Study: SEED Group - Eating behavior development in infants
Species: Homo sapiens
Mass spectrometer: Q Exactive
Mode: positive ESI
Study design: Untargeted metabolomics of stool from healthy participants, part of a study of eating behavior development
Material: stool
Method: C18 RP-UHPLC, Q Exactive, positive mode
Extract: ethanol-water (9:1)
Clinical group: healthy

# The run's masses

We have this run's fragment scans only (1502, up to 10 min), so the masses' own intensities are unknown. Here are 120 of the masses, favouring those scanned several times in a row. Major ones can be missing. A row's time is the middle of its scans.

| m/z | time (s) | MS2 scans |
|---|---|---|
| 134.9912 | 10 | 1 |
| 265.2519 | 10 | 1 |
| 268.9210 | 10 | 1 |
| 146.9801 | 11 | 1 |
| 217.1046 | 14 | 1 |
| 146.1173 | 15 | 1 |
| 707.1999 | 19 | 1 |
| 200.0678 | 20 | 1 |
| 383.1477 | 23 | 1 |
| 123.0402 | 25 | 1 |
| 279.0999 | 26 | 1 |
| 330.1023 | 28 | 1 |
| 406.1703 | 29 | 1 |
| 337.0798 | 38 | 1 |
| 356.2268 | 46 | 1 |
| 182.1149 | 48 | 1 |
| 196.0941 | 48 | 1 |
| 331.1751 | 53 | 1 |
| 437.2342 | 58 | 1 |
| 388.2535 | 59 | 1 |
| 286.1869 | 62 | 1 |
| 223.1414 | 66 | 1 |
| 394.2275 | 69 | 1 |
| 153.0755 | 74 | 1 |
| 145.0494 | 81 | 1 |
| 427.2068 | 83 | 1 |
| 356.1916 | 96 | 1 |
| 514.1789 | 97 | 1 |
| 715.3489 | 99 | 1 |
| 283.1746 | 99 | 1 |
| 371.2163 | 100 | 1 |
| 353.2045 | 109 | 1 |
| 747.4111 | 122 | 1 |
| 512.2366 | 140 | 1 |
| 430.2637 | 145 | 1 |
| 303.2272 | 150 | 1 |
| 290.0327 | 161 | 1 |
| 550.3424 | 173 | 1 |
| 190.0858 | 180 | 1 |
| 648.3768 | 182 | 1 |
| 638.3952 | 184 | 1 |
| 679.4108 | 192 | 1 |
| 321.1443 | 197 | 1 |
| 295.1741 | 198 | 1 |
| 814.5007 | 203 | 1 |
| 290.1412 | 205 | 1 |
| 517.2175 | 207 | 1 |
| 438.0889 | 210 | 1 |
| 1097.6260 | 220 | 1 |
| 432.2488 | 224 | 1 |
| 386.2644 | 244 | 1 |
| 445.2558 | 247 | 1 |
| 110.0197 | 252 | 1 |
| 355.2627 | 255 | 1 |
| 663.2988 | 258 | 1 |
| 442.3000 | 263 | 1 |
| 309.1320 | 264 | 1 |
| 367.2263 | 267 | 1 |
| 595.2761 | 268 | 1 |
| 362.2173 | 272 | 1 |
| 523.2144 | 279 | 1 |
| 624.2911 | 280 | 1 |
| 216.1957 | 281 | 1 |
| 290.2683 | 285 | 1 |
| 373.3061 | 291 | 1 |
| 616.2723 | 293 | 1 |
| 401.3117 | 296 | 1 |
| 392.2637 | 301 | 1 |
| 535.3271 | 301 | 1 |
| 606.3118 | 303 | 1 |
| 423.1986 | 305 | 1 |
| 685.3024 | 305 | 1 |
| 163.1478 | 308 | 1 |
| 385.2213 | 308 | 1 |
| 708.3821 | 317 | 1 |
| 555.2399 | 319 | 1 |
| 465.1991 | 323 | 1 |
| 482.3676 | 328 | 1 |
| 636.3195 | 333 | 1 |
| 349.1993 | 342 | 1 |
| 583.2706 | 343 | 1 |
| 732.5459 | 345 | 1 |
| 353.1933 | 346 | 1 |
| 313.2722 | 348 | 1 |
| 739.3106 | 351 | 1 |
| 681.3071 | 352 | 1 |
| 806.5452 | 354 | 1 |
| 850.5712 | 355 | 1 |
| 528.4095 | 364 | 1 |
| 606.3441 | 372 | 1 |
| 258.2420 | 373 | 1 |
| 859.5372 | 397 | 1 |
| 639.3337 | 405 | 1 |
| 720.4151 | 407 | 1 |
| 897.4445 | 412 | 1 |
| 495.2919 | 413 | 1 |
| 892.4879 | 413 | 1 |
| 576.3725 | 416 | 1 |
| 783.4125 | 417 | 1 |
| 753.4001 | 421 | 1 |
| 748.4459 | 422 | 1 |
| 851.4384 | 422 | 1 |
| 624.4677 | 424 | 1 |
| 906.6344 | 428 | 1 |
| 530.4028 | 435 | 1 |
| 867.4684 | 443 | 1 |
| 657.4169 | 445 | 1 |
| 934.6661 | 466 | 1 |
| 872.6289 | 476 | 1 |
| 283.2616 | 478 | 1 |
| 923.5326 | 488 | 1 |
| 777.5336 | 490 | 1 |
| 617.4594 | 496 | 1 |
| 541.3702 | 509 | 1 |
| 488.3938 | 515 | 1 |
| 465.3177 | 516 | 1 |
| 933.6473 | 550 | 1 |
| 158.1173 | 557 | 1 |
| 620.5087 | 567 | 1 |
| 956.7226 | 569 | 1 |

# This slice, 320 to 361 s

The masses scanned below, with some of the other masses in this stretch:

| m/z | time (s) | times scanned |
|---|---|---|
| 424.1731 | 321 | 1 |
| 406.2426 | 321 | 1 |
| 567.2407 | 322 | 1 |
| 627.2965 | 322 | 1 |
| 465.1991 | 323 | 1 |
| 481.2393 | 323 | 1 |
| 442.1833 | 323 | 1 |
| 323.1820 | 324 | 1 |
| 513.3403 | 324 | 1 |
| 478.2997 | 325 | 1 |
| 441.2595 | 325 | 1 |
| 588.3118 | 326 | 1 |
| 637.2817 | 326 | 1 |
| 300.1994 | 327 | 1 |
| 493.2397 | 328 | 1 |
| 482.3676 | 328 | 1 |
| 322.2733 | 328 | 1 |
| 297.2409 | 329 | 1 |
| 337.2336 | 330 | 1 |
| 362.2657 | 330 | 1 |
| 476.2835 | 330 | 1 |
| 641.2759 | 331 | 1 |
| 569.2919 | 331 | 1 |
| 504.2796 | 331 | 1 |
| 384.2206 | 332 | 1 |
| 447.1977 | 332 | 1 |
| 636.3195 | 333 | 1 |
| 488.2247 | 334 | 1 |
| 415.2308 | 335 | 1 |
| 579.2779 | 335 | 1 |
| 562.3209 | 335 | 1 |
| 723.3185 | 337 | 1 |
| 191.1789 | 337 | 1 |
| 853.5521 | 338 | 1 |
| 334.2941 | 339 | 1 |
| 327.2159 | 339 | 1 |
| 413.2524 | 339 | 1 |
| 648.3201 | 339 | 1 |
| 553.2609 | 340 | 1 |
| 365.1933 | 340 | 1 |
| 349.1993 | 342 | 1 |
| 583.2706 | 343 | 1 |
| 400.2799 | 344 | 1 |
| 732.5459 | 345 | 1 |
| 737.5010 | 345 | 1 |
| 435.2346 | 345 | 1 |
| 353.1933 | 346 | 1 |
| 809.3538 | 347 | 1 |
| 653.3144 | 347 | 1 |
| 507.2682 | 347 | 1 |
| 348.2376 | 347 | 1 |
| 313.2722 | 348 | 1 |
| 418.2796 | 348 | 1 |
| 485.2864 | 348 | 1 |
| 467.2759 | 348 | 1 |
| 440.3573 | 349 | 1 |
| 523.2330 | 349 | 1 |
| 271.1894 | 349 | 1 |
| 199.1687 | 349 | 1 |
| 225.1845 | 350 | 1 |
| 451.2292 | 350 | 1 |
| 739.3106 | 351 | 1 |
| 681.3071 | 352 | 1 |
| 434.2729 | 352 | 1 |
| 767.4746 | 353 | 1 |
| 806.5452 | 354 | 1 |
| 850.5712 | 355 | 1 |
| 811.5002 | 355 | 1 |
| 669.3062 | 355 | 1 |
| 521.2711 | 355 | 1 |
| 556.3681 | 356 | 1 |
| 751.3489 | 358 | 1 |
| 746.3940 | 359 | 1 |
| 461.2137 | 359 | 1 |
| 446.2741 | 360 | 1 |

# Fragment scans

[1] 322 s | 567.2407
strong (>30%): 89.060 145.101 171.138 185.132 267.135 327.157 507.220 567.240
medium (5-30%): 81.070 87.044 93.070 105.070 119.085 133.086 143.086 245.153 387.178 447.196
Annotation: Best ion formula, uncertain: C26H40NaO12+.
Annotated peaks:
- m/z 81.070 C6H9+
- m/z 87.044 C4H7O2+
- m/z 89.060 C4H9O2+
- m/z 93.070 C7H9+
- m/z 105.070 C8H9+
- m/z 119.085 C9H11+
- m/z 143.086 C11H11+
- m/z 145.101 C11H13+
- m/z 171.138 C10H19O2+
- m/z 185.132 C14H17+
- m/z 245.153 C16H21O2+
- m/z 267.135 C16H20NaO2+
- m/z 327.157 C18H24NaO4+
- m/z 387.178 C20H28NaO6+ loss of C6H12O6
- m/z 507.220 C24H36NaO10+ loss of C2H4O2
- m/z 567.240 precursor

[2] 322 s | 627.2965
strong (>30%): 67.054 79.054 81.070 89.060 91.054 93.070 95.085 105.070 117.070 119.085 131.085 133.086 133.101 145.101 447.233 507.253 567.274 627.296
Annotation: Candidate ion formulas, none certain: C26H47N2O15+, score 0.29. Precursor loses C2H4O2 to 567.274, C6H12O6 to 447.233. Fragments with one fitting formula: 145.101 C11H13+, 131.085 C10H11+, 119.085 C9H11+, 117.070 C9H9+, 105.070 C8H9+, 95.085 C7H11+, 93.070 C7H9+, 91.054 C7H7+, 89.060 C4H9O2+, 81.070 C6H9+, 79.054 C6H7+, 67.054 C5H7+.

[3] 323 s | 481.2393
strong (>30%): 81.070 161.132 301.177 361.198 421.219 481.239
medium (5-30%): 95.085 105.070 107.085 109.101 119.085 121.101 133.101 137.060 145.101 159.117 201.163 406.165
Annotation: Best ion formula, uncertain: C23H38NaO9+.
Annotated peaks:
- m/z 81.070 C6H9+
- m/z 95.085 C7H11+
- m/z 105.070 C8H9+
- m/z 107.085 C8H11+
- m/z 109.101 C8H13+
- m/z 119.085 C9H11+
- m/z 121.101 C9H13+
- m/z 137.060 C8H9O2+
- m/z 145.101 C11H13+
- m/z 159.117 C12H15+
- m/z 161.132 C12H17+
- m/z 201.163 C15H21+
- m/z 301.177 C17H26NaO3+ loss of C6H12O6
- m/z 361.198 C19H30NaO5+ loss of C4H8O4
- m/z 421.219 C21H34NaO7+ loss of C2H4O2
- m/z 481.239 precursor

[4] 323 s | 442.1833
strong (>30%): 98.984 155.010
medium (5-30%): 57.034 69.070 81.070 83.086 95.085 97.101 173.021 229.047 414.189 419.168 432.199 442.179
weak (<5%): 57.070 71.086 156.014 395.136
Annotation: Best ion formula, uncertain: C17H33NO10P+.
Annotated peaks:
- m/z 57.034 C3H5O+
- m/z 57.070 C4H9+
- m/z 69.070 C5H9+
- m/z 71.086 C5H11+
- m/z 81.070 C6H9+
- m/z 83.086 C6H11+
- m/z 95.085 C7H11+
- m/z 97.101 C7H13+
- m/z 98.984 H4O4P+
- m/z 155.010 C3H8O5P+
- m/z 173.021 C3H10O6P+
- m/z 229.047 C6H14O7P+
- m/z 414.189 C16H33NO9P+ loss of CO
- m/z 442.179 precursor

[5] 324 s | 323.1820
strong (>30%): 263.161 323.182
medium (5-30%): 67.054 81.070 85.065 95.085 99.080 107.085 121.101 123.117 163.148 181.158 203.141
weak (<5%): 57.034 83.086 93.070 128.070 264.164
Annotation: C16H28NaO5+; most likely C16H28O5 as [M+Na]+. No structure assigned.
Annotated peaks:
- m/z 57.034 C3H5O+
- m/z 67.054 C5H7+
- m/z 81.070 C6H9+
- m/z 83.086 C6H11+
- m/z 85.065 C5H9O+
- m/z 93.070 C7H9+
- m/z 95.085 C7H11+
- m/z 99.080 C6H11O+
- m/z 107.085 C8H11+
- m/z 121.101 C9H13+
- m/z 123.117 C9H15+
- m/z 163.148 C12H19+ loss of C4H9NaO5
- m/z 181.158 C12H21O+ loss of C4H7NaO4
- m/z 203.141 C12H20NaO+ loss of C4H8O4
- m/z 263.161 C14H24NaO3+ loss of C2H4O2
- m/z 323.182 precursor

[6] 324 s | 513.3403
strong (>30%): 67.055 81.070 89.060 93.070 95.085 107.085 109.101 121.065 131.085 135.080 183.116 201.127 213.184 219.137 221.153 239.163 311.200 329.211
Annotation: Best ion formula, uncertain: C28H49O8+. This scan alone may not settle the call.
Annotated peaks:
- m/z 67.055 C5H7+
- m/z 81.070 C6H9+
- m/z 93.070 C7H9+
- m/z 95.085 C7H11+
- m/z 107.085 C8H11+
- m/z 109.101 C8H13+
- m/z 121.065 C8H9O+
- m/z 131.085 C10H11+
- m/z 135.080 C9H11O+
- m/z 183.116 C14H15+
- m/z 201.127 C14H17O+
- m/z 213.184 C13H25O2+
- m/z 219.137 C14H19O2+
- m/z 221.153 C14H21O2+
- m/z 239.163 C14H23O3+

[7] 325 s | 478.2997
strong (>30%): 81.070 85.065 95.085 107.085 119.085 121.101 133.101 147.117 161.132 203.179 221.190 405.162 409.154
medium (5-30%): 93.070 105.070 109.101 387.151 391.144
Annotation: Candidate ion formulas, none certain: C23H44NO9+, score 0.44. Fragments with one fitting formula: 161.132 C12H17+, 147.117 C11H15+, 121.101 C9H13+, 119.085 C9H11+, 109.101 C8H13+, 107.085 C8H11+, 105.070 C8H9+, 95.085 C7H11+, 93.070 C7H9+, 85.065 C5H9O+, 81.070 C6H9+.

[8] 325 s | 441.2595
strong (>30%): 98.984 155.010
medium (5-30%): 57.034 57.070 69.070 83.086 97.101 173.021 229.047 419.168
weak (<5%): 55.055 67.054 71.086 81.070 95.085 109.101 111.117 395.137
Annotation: A weak lead: LPG O-14:1, C20H41O8P, [M+H]+.
Annotated peaks:
- m/z 57.034 C3H5O+
- m/z 57.070 C4H9+
- m/z 69.070 C5H9+
- m/z 83.086 C6H11+
- m/z 95.085 C7H11+
- m/z 97.101 C7H13+
- m/z 98.984 H4O4P+
- m/z 155.010 C3H8O5P+
- m/z 173.021 C3H10O6P+
- m/z 229.047 C6H14O7P+

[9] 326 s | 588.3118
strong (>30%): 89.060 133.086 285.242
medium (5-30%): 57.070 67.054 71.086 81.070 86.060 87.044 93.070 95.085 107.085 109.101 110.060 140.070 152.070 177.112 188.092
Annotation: Candidate ion formulas, none certain: C27H46N3O11+, score 0.32. Fragments with one fitting formula: 152.070 C8H10NO2+, 110.060 C6H8NO+, 109.101 C8H13+, 107.085 C8H11+, 95.085 C7H11+, 93.070 C7H9+, 89.060 C4H9O2+, 87.044 C4H7O2+, 86.060 C4H8NO+, 81.070 C6H9+, 71.086 C5H11+, 67.054 C5H7+, 57.070 C4H9+.

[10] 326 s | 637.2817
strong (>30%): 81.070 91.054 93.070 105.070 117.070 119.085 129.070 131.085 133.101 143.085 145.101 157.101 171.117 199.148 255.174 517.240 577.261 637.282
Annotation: Best ion formula, uncertain: C30H46NaO13+.
Annotated peaks:
- m/z 81.070 C6H9+
- m/z 91.054 C7H7+
- m/z 93.070 C7H9+
- m/z 105.070 C8H9+
- m/z 117.070 C9H9+
- m/z 119.085 C9H11+
- m/z 129.070 C10H9+
- m/z 131.085 C10H11+
- m/z 143.085 C11H11+
- m/z 145.101 C11H13+
- m/z 157.101 C12H13+
- m/z 171.117 C13H15+
- m/z 199.148 C15H19+
- m/z 255.174 C18H23O+
- m/z 577.261 C28H42NaO11+ loss of C2H4O2
- m/z 637.282 precursor

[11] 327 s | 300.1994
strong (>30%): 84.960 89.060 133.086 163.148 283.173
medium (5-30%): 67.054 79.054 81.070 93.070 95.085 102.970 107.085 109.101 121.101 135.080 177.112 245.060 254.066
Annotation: [M+NH4]+ of C12H26O7; best candidate, uncertain: Hexaethylene glycol, OCCOCCOCCOCCOCCOCCO. This scan alone may not settle the call.
Ranked candidates for C12H26O7 [M+NH4]+:
- Hexaethylene glycol, OCCOCCOCCOCCOCCOCCO: 69%
- other: 31%
Annotated peaks:
- m/z 67.054 C5H7+
- m/z 79.054 C6H7+
- m/z 81.070 C6H9+
- m/z 89.060 C4H9O2+
- m/z 93.070 C7H9+
- m/z 95.085 C7H11+
- m/z 107.085 C8H11+
- m/z 109.101 C8H13+
- m/z 121.101 C9H13+
- m/z 135.080 C9H11O+

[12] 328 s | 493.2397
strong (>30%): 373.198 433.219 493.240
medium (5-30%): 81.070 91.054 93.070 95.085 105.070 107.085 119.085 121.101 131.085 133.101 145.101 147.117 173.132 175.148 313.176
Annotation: C24H38NaO9+; most likely C24H38O9 as [M+Na]+. No structure assigned.
Annotated peaks:
- m/z 81.070 C6H9+
- m/z 91.054 C7H7+
- m/z 93.070 C7H9+
- m/z 95.085 C7H11+
- m/z 105.070 C8H9+
- m/z 107.085 C8H11+
- m/z 119.085 C9H11+
- m/z 121.101 C9H13+
- m/z 131.085 C10H11+
- m/z 145.101 C11H13+
- m/z 147.117 C11H15+
- m/z 173.132 C13H17+
- m/z 175.148 C13H19+
- m/z 313.176 C18H26NaO3+ loss of C6H12O6
- m/z 373.198 C20H30NaO5+ loss of C4H8O4
- m/z 433.219 C22H34NaO7+ loss of C2H4O2
- m/z 493.240 precursor

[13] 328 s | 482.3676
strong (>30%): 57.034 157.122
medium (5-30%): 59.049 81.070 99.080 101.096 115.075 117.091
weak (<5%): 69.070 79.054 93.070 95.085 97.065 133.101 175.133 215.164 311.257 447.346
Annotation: C24H52NO8+; most likely C24H48O8 as [M+NH4]+. No structure assigned.
Ranked candidates for C24H48O8 [M+NH4]+:
- C=CCOCC(C)OCC(C)OCC(C)OCC(C)OCC(C)OCC(C)OCC(C)O (in silico): 10%
- 1,5,9,13,17,21,25,29-octaoxacyclodotriacontane, C1COCCCOCCCOCCCOCCCOCCCOCCCOCCCOC1: 8%
- other: 82%
Annotated peaks:
- m/z 57.034 C3H5O+
- m/z 59.049 C3H7O+
- m/z 81.070 C6H9+
- m/z 99.080 C6H11O+
- m/z 101.096 C6H13O+
- m/z 115.075 C6H11O2+
- m/z 117.091 C6H13O2+
- m/z 157.122 C9H17O2+
- m/z 215.164 C12H23O3+

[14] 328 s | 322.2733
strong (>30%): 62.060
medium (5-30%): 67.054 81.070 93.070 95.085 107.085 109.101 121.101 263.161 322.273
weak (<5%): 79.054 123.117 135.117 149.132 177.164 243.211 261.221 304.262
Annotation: A weak lead: NAE 18:3, C20H35NO2, [M+H]+.
Annotated peaks:
- m/z 62.060 C2H8NO+
- m/z 67.054 C5H7+
- m/z 79.054 C6H7+
- m/z 81.070 C6H9+
- m/z 93.070 C7H9+
- m/z 95.085 C7H11+
- m/z 107.085 C8H11+
- m/z 109.101 C8H13+
- m/z 121.101 C9H13+
- m/z 243.211 C18H27+
- m/z 261.221 C18H29O+ loss of C2H7NO
- m/z 322.273 precursor

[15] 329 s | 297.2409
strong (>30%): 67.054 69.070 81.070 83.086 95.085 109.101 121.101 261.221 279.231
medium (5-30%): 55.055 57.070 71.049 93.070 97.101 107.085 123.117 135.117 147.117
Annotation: C18H32O3, seen as [M+H]+: FA 18:2;O. Only the carbons, unsaturation and extra oxygens of the chain are known.
Annotated peaks:
- m/z 55.055 C4H7+
- m/z 57.070 C4H9+
- m/z 67.054 C5H7+
- m/z 69.070 C5H9+
- m/z 71.049 C4H7O+
- m/z 81.070 C6H9+
- m/z 83.086 C6H11+
- m/z 93.070 C7H9+
- m/z 95.085 C7H11+
- m/z 97.101 C7H13+
- m/z 107.085 C8H11+ loss of C10H22O3
- m/z 109.101 C8H13+ loss of C10H20O3
- m/z 121.101 C9H13+ loss of C9H20O3
- m/z 123.117 C9H15+ loss of C9H18O3
- m/z 135.117 C10H15+ loss of C8H18O3
- m/z 147.117 C11H15+
- m/z 261.221 C18H29O+ loss of 2 H2O
- m/z 279.231 C18H31O2+ loss of H2O

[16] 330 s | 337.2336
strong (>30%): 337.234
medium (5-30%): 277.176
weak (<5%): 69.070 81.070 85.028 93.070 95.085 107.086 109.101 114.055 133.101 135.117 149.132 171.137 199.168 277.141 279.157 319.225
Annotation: C18H34NaO4+; most likely C18H34O4 as [M+Na]+. No structure assigned.
Annotated peaks:
- m/z 69.070 C5H9+
- m/z 81.070 C6H9+
- m/z 85.028 C4H5O2+
- m/z 93.070 C7H9+
- m/z 95.085 C7H11+
- m/z 107.086 C8H11+
- m/z 109.101 C8H13+
- m/z 135.117 C10H15+
- m/z 149.132 C11H17+
- m/z 171.137 C10H19O2+ loss of C8H15NaO2
- m/z 199.168 C12H23O2+ loss of C6H11NaO2
- m/z 277.176 C15H26NaO3+ loss of C3H8O
- m/z 279.157 C14H24NaO4+ loss of C4H10
- m/z 319.225 C18H32NaO3+ loss of H2O
- m/z 337.234 precursor

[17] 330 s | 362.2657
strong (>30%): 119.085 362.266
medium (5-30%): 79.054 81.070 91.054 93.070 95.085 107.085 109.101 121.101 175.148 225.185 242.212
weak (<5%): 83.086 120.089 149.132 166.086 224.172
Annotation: Fragments with one fitting formula: 121.101 C9H13+, 119.085 C9H11+, 109.101 C8H13+, 107.085 C8H11+, 95.085 C7H11+, 93.070 C7H9+, 91.054 C7H7+, 81.070 C6H9+, 79.054 C6H7+.

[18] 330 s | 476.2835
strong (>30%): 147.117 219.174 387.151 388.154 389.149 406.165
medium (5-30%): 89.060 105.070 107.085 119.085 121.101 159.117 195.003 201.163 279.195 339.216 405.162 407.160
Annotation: C23H42NO9+; most likely C23H38O9 as [M+NH4]+. No structure assigned.
Annotated peaks:
- m/z 89.060 C4H9O2+
- m/z 105.070 C8H9+
- m/z 107.085 C8H11+
- m/z 119.085 C9H11+
- m/z 121.101 C9H13+
- m/z 147.117 C11H15+
- m/z 159.117 C12H15+
- m/z 201.163 C15H21+
- m/z 219.174 C15H23O+
- m/z 279.195 C17H27O3+ loss of C6H15NO6
- m/z 339.216 C19H31O5+ loss of C4H11NO4

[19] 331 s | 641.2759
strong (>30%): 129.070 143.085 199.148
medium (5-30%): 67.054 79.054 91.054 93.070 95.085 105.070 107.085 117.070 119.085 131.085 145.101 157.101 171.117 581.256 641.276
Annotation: Candidate ion formulas, none certain: C26H45N2O16+, score 0.36; C31H45O14+, score 0.15. Precursor loses C2H4O2 to 581.256. Fragments with one fitting formula: 171.117 C13H15+, 157.101 C12H13+, 145.101 C11H13+, 143.085 C11H11+, 131.085 C10H11+, 129.070 C10H9+, 119.085 C9H11+, 117.070 C9H9+, 107.085 C8H11+, 105.070 C8H9+, 95.085 C7H11+, 93.070 C7H9+, 91.054 C7H7+, 79.054 C6H7+, 67.054 C5H7+.

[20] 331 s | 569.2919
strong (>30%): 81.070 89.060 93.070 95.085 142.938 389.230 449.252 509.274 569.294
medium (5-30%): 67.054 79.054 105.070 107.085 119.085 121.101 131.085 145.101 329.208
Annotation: Precursor loses C6H12O6 to 389.230. Fragments with one fitting formula: 145.101 C11H13+, 131.085 C10H11+, 121.101 C9H13+, 119.085 C9H11+, 107.085 C8H11+, 105.070 C8H9+, 95.085 C7H11+, 93.070 C7H9+, 89.060 C4H9O2+, 81.070 C6H9+, 79.054 C6H7+, 67.054 C5H7+.

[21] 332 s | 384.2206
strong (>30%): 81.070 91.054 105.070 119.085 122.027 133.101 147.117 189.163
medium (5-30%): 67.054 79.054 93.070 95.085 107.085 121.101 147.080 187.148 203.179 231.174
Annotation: C20H34NO4S+; most likely C20H33NO4S as [M+H]+. No structure assigned.
Annotated peaks:
- m/z 67.054 C5H7+
- m/z 79.054 C6H7+
- m/z 81.070 C6H9+
- m/z 91.054 C7H7+
- m/z 93.070 C7H9+
- m/z 95.085 C7H11+
- m/z 105.070 C8H9+
- m/z 107.085 C8H11+
- m/z 119.085 C9H11+
- m/z 121.101 C9H13+
- m/z 122.027 C3H8NO2S+
- m/z 147.080 C10H11O+
- m/z 147.117 C11H15+
- m/z 187.148 C14H19+ loss of C6H15NO4S
- m/z 189.163 C14H21+ loss of C6H13NO4S
- m/z 203.179 C15H23+ loss of C5H11NO4S
- m/z 231.174 C16H23O+ loss of C4H11NO3S

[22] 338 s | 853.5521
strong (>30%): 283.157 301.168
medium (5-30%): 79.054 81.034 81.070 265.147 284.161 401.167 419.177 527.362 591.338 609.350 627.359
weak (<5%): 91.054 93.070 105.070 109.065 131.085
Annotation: Fragments with one fitting formula: 81.070 C6H9+, 81.034 C5H5O+, 79.054 C6H7+.

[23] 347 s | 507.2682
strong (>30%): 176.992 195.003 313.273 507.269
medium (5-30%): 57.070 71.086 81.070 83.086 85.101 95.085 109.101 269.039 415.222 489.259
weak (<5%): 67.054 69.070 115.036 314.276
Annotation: [M+Na]+ of LPG 16:0, C22H45O9P.
Annotated peaks:
- m/z 57.070 C4H9+
- m/z 71.086 C5H11+
- m/z 81.070 C6H9+
- m/z 83.086 C6H11+
- m/z 85.101 C6H13+
- m/z 95.085 C7H11+
- m/z 109.101 C8H13+
- m/z 176.992 C3H7NaO5P+
- m/z 195.003 C3H9NaO6P+
- m/z 313.273 C19H37O3+ loss of C3H8NaO6P
- m/z 489.259 C22H43NaO8P+ loss of H2O
- m/z 507.269 precursor

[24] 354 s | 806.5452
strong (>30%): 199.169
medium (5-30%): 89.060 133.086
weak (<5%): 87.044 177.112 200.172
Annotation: [M+NH4]+ of C38H76O16, probably CCCCCCCCCC(=O)OCCOCCOCCOCCOCCOCCOCCOCCOCCOCCOCCOCCOCCOCCO. Likely class: Fatty Acyls.
Ranked candidates for C38H76O16 [M+NH4]+:
- CCCCCCCCCC(=O)OCCOCCOCCOCCOCCOCCOCCOCCOCCOCCOCCOCCOCCOCCO: 73%
- other: 27%
Annotated peaks:
- m/z 89.060 C4H9O2+ (piece *CCOCCO)
- m/z 199.169 C12H23O2+ (piece *CCOC(=O)CCCCCCCCC)

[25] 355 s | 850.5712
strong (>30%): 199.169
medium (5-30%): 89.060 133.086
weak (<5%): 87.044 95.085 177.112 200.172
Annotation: [M+NH4]+ of C40H80O17; best candidate, uncertain: CCCCCCCCCC(=O)OCCOCCOCCOCCOCCOCCOCCOCCOCCOCCOCCOCCOCCOCCOCCO. Likely class: Fatty Acyls.
Ranked candidates for C40H80O17 [M+NH4]+:
- CCCCCCCCCC(=O)OCCOCCOCCOCCOCCOCCOCCOCCOCCOCCOCCOCCOCCOCCOCCO: 68%
- other: 32%
Annotated peaks:
- m/z 87.044 C4H7O2+
- m/z 89.060 C4H9O2+
- m/z 199.169 C12H23O2+

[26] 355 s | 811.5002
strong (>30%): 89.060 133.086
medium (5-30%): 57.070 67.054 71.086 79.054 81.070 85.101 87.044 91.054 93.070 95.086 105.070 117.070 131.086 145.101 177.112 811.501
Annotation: Comes out with scan 24, and the two masses fit one molecule, C38H76O16, as [M+NH4]+ there and [M+Na]+ here. [M+Na]+ of C38H76O16; best candidate, uncertain: CCCCCCCCCC(=O)OCCOCCOCCOCCOCCOCCOCCOCCOCCOCCOCCOCCOCCOCCO. Likely class: Fatty Acyls. Another ion of the same compound would help confirm this.
Annotated peaks:
- m/z 57.070 C4H9+
- m/z 67.054 C5H7+
- m/z 71.086 C5H11+
- m/z 79.054 C6H7+
- m/z 81.070 C6H9+
- m/z 85.101 C6H13+
- m/z 87.044 C4H7O2+
- m/z 89.060 C4H9O2+
- m/z 91.054 C7H7+
- m/z 93.070 C7H9+
- m/z 95.086 C7H11+
- m/z 105.070 C8H9+
- m/z 117.070 C9H9+
- m/z 131.086 C10H11+
- m/z 145.101 C11H13+
- m/z 177.112 C8H17O4+
- m/z 811.501 precursor

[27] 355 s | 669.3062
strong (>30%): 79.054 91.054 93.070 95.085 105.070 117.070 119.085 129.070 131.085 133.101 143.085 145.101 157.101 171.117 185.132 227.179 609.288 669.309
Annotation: Candidate ion formulas, none certain: C28H49N2O16+, score 0.39; C40H45O9+, score 0.15. Precursor loses C2H4O2 to 609.288. Fragments with one fitting formula: 171.117 C13H15+, 157.101 C12H13+, 145.101 C11H13+, 143.085 C11H11+, 131.085 C10H11+, 129.070 C10H9+, 119.085 C9H11+, 117.070 C9H9+, 105.070 C8H9+, 95.085 C7H11+, 93.070 C7H9+, 91.054 C7H7+, 79.054 C6H7+.

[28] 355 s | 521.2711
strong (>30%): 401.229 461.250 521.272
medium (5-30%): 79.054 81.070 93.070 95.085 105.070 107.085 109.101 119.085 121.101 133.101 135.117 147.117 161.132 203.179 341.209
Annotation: Best ion formula, uncertain: C26H42NaO9+.
Annotated peaks:
- m/z 79.054 C6H7+
- m/z 81.070 C6H9+
- m/z 93.070 C7H9+
- m/z 95.085 C7H11+
- m/z 105.070 C8H9+
- m/z 107.085 C8H11+
- m/z 109.101 C8H13+
- m/z 119.085 C9H11+
- m/z 121.101 C9H13+
- m/z 135.117 C10H15+
- m/z 147.117 C11H15+
- m/z 161.132 C12H17+
- m/z 203.179 C15H23+
- m/z 341.209 C20H30NaO3+ loss of C6H12O6
- m/z 401.229 C22H34NaO5+ loss of C4H8O4
- m/z 461.250 C24H38NaO7+ loss of C2H4O2
- m/z 521.272 precursor

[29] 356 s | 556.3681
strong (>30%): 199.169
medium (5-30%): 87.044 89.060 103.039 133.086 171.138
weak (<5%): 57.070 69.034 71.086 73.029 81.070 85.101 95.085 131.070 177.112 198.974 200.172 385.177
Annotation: [M+NH4]+ of C26H50O11; best candidate, uncertain: CCCCCCCCCC(=O)OCCOCCOCCOCCOCCOCCOCCOCC(=O)O.
Ranked candidates for C26H50O11 [M+NH4]+:
- CCCCCCCCCC(=O)OCCOCCOCCOCCOCCOCCOCCOCC(=O)O: 62%
- other: 38%
Annotated peaks:
- m/z 57.070 C4H9+
- m/z 71.086 C5H11+
- m/z 87.044 C4H7O2+
- m/z 89.060 C4H9O2+
- m/z 103.039 C4H7O3+
- m/z 171.138 C10H19O2+
- m/z 199.169 C12H23O2+

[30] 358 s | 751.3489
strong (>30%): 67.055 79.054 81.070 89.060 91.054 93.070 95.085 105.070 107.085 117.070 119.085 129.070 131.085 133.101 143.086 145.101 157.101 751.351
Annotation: Candidate ion formulas, none certain: C33H55N2O17+, score 0.26; C38H55O15+, score 0.12; C36H56NaO15+, score 0.09. Fragments with one fitting formula: 157.101 C12H13+, 145.101 C11H13+, 143.086 C11H11+, 131.085 C10H11+, 129.070 C10H9+, 119.085 C9H11+, 117.070 C9H9+, 107.085 C8H11+, 105.070 C8H9+, 95.085 C7H11+, 93.070 C7H9+, 91.054 C7H7+, 89.060 C4H9O2+, 81.070 C6H9+, 79.054 C6H7+, 67.055 C5H7+.

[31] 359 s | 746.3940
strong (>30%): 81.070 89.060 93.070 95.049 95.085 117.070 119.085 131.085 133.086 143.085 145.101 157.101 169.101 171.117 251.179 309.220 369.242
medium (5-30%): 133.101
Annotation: Candidate ion formulas, none certain: C36H60NO15+, score 0.56. The first would be C36H56O15 as [M+NH4]+. Under C36H60NO15+: fragments: 369.242 C24H33O3+, 309.220 C22H29O+, 251.179 C19H23+, 171.117 C13H15+, 169.101 C13H13+, 157.101 C12H13+, 145.101 C11H13+, 143.085 C11H11+, 131.085 C10H11+, 119.085 C9H11+, 117.070 C9H9+, 95.085 C7H11+, 95.049 C6H7O+, 93.070 C7H9+, 89.060 C4H9O2+, 81.070 C6H9+.

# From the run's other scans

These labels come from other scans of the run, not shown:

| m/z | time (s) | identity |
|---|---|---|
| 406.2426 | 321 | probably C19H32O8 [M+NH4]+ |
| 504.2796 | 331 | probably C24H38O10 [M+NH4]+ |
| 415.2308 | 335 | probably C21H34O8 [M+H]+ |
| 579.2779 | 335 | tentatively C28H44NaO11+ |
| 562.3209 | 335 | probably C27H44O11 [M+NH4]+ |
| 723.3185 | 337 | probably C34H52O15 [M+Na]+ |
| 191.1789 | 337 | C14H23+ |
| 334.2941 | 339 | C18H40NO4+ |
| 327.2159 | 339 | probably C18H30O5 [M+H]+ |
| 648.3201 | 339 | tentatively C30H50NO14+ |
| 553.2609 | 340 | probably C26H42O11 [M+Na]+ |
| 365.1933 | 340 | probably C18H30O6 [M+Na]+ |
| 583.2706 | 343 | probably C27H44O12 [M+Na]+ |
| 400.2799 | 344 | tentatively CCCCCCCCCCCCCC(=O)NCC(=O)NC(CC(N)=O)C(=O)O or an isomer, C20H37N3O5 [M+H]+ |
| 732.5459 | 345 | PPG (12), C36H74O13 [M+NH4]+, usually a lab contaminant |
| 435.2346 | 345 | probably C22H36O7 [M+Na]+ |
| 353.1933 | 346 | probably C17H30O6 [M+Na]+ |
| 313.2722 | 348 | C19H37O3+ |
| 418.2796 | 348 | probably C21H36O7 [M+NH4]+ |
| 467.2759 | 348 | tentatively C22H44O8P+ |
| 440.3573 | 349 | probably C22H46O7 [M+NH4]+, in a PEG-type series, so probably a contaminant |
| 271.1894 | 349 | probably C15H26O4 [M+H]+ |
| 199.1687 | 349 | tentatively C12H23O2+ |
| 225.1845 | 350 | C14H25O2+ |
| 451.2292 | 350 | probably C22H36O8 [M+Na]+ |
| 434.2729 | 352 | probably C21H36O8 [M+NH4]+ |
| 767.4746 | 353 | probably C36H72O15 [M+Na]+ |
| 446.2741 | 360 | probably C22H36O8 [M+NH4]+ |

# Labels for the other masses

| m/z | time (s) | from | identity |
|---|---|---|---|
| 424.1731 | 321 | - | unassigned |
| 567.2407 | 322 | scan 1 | tentatively C26H40NaO12+ |
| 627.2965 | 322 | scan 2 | unassigned |
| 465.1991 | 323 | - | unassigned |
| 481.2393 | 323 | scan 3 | tentatively C23H38NaO9+ |
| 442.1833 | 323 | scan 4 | tentatively C17H33NO10P+ |
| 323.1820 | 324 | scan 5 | probably C16H28O5 [M+Na]+ |
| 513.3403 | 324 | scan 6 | tentatively C28H49O8+ |
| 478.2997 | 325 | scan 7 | unassigned |
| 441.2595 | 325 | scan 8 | tentatively LPG O-14:1, C20H41O8P [M+H]+ |
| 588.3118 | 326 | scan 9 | unassigned |
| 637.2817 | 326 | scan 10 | tentatively C30H46NaO13+ |
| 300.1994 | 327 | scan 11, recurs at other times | tentatively Hexaethylene glycol, C12H26O7 [M+NH4]+, usually a lab contaminant (perhaps background, or a peak's tail) |
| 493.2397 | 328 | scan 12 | probably C24H38O9 [M+Na]+ |
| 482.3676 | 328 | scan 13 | probably C24H48O8 [M+NH4]+ |
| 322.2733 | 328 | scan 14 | tentatively NAE 18:3, C20H35NO2 [M+H]+ |
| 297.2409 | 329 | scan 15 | putatively FA 18:2;O, C18H32O3 [M+H]+ |
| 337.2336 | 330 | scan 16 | probably C18H34O4 [M+Na]+ |
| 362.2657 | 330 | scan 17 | unassigned |
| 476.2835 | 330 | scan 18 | probably C23H38O9 [M+NH4]+ |
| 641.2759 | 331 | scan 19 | unassigned |
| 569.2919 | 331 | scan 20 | unassigned |
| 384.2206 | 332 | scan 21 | probably C20H33NO4S [M+H]+ |
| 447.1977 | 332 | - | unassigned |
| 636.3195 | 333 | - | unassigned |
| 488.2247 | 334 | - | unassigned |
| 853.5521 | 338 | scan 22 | unassigned |
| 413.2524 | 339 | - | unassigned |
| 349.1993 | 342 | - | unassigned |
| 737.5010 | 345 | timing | probably [M+Na]+ of the molecule that gives 732.5459 (PPG (12)), usually a lab contaminant |
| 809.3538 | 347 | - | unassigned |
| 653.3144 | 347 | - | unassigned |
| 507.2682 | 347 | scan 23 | LPG 16:0, C22H45O9P [M+Na]+ |
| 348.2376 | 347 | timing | probably [M+NH4]+ of the molecule that gives 353.1933 (C17H30O6) |
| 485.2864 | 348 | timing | probably [M+H]+ of the molecule that gives 507.2682 (LPG 16:0) |
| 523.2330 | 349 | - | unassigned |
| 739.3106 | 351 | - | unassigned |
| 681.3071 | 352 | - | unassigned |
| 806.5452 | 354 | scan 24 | likely CCCCCCCCCC(=O)OCCOCCOCCOCCOCCOCCOCCOCCOCCOCCOCCOCCOCCOCCO, C38H76O16 [M+NH4]+, usually a lab contaminant |
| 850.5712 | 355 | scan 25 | tentatively CCCCCCCCCC(=O)OCCOCCOCCOCCOCCOCCOCCOCCOCCOCCOCCOCCOCCOCCOCCO, C40H80O17 [M+NH4]+, usually a lab contaminant |
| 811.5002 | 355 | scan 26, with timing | probably [M+Na]+ of the molecule that gives 806.5452 (C38H76O16), usually a lab contaminant |
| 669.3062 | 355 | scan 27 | unassigned |
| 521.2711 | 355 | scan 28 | tentatively C26H42NaO9+ |
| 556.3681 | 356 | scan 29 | tentatively CCCCCCCCCC(=O)OCCOCCOCCOCCOCCOCCOCCOCC(=O)O, C26H50O11 [M+NH4]+, usually a lab contaminant |
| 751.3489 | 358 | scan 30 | unassigned |
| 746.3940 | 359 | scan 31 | unassigned |
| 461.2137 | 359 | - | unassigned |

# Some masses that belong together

- At 345 s, 2 masses probably come from one molecule, PPG (12) (C36H74O13), usually a lab contaminant: 732.5459 [M+NH4]+ and 737.5010 [M+Na]+.
- At 346 s, 2 masses probably come from one molecule, C17H30O6: 353.1933 [M+Na]+ and 348.2376 [M+NH4]+.
- At 347 s, 2 masses probably come from one molecule, LPG 16:0 (C22H45O9P): 507.2682 [M+Na]+ and 485.2864 [M+H]+.
- At 354 s, 2 masses probably come from one molecule, likely CCCCCCCCCC(=O)OCCOCCOCCOCCOCCOCCOCCOCCOCCOCCOCCOCCOCCOCCO (C38H76O16), usually a lab contaminant: 806.5452 [M+NH4]+ and 811.5002 [M+Na]+.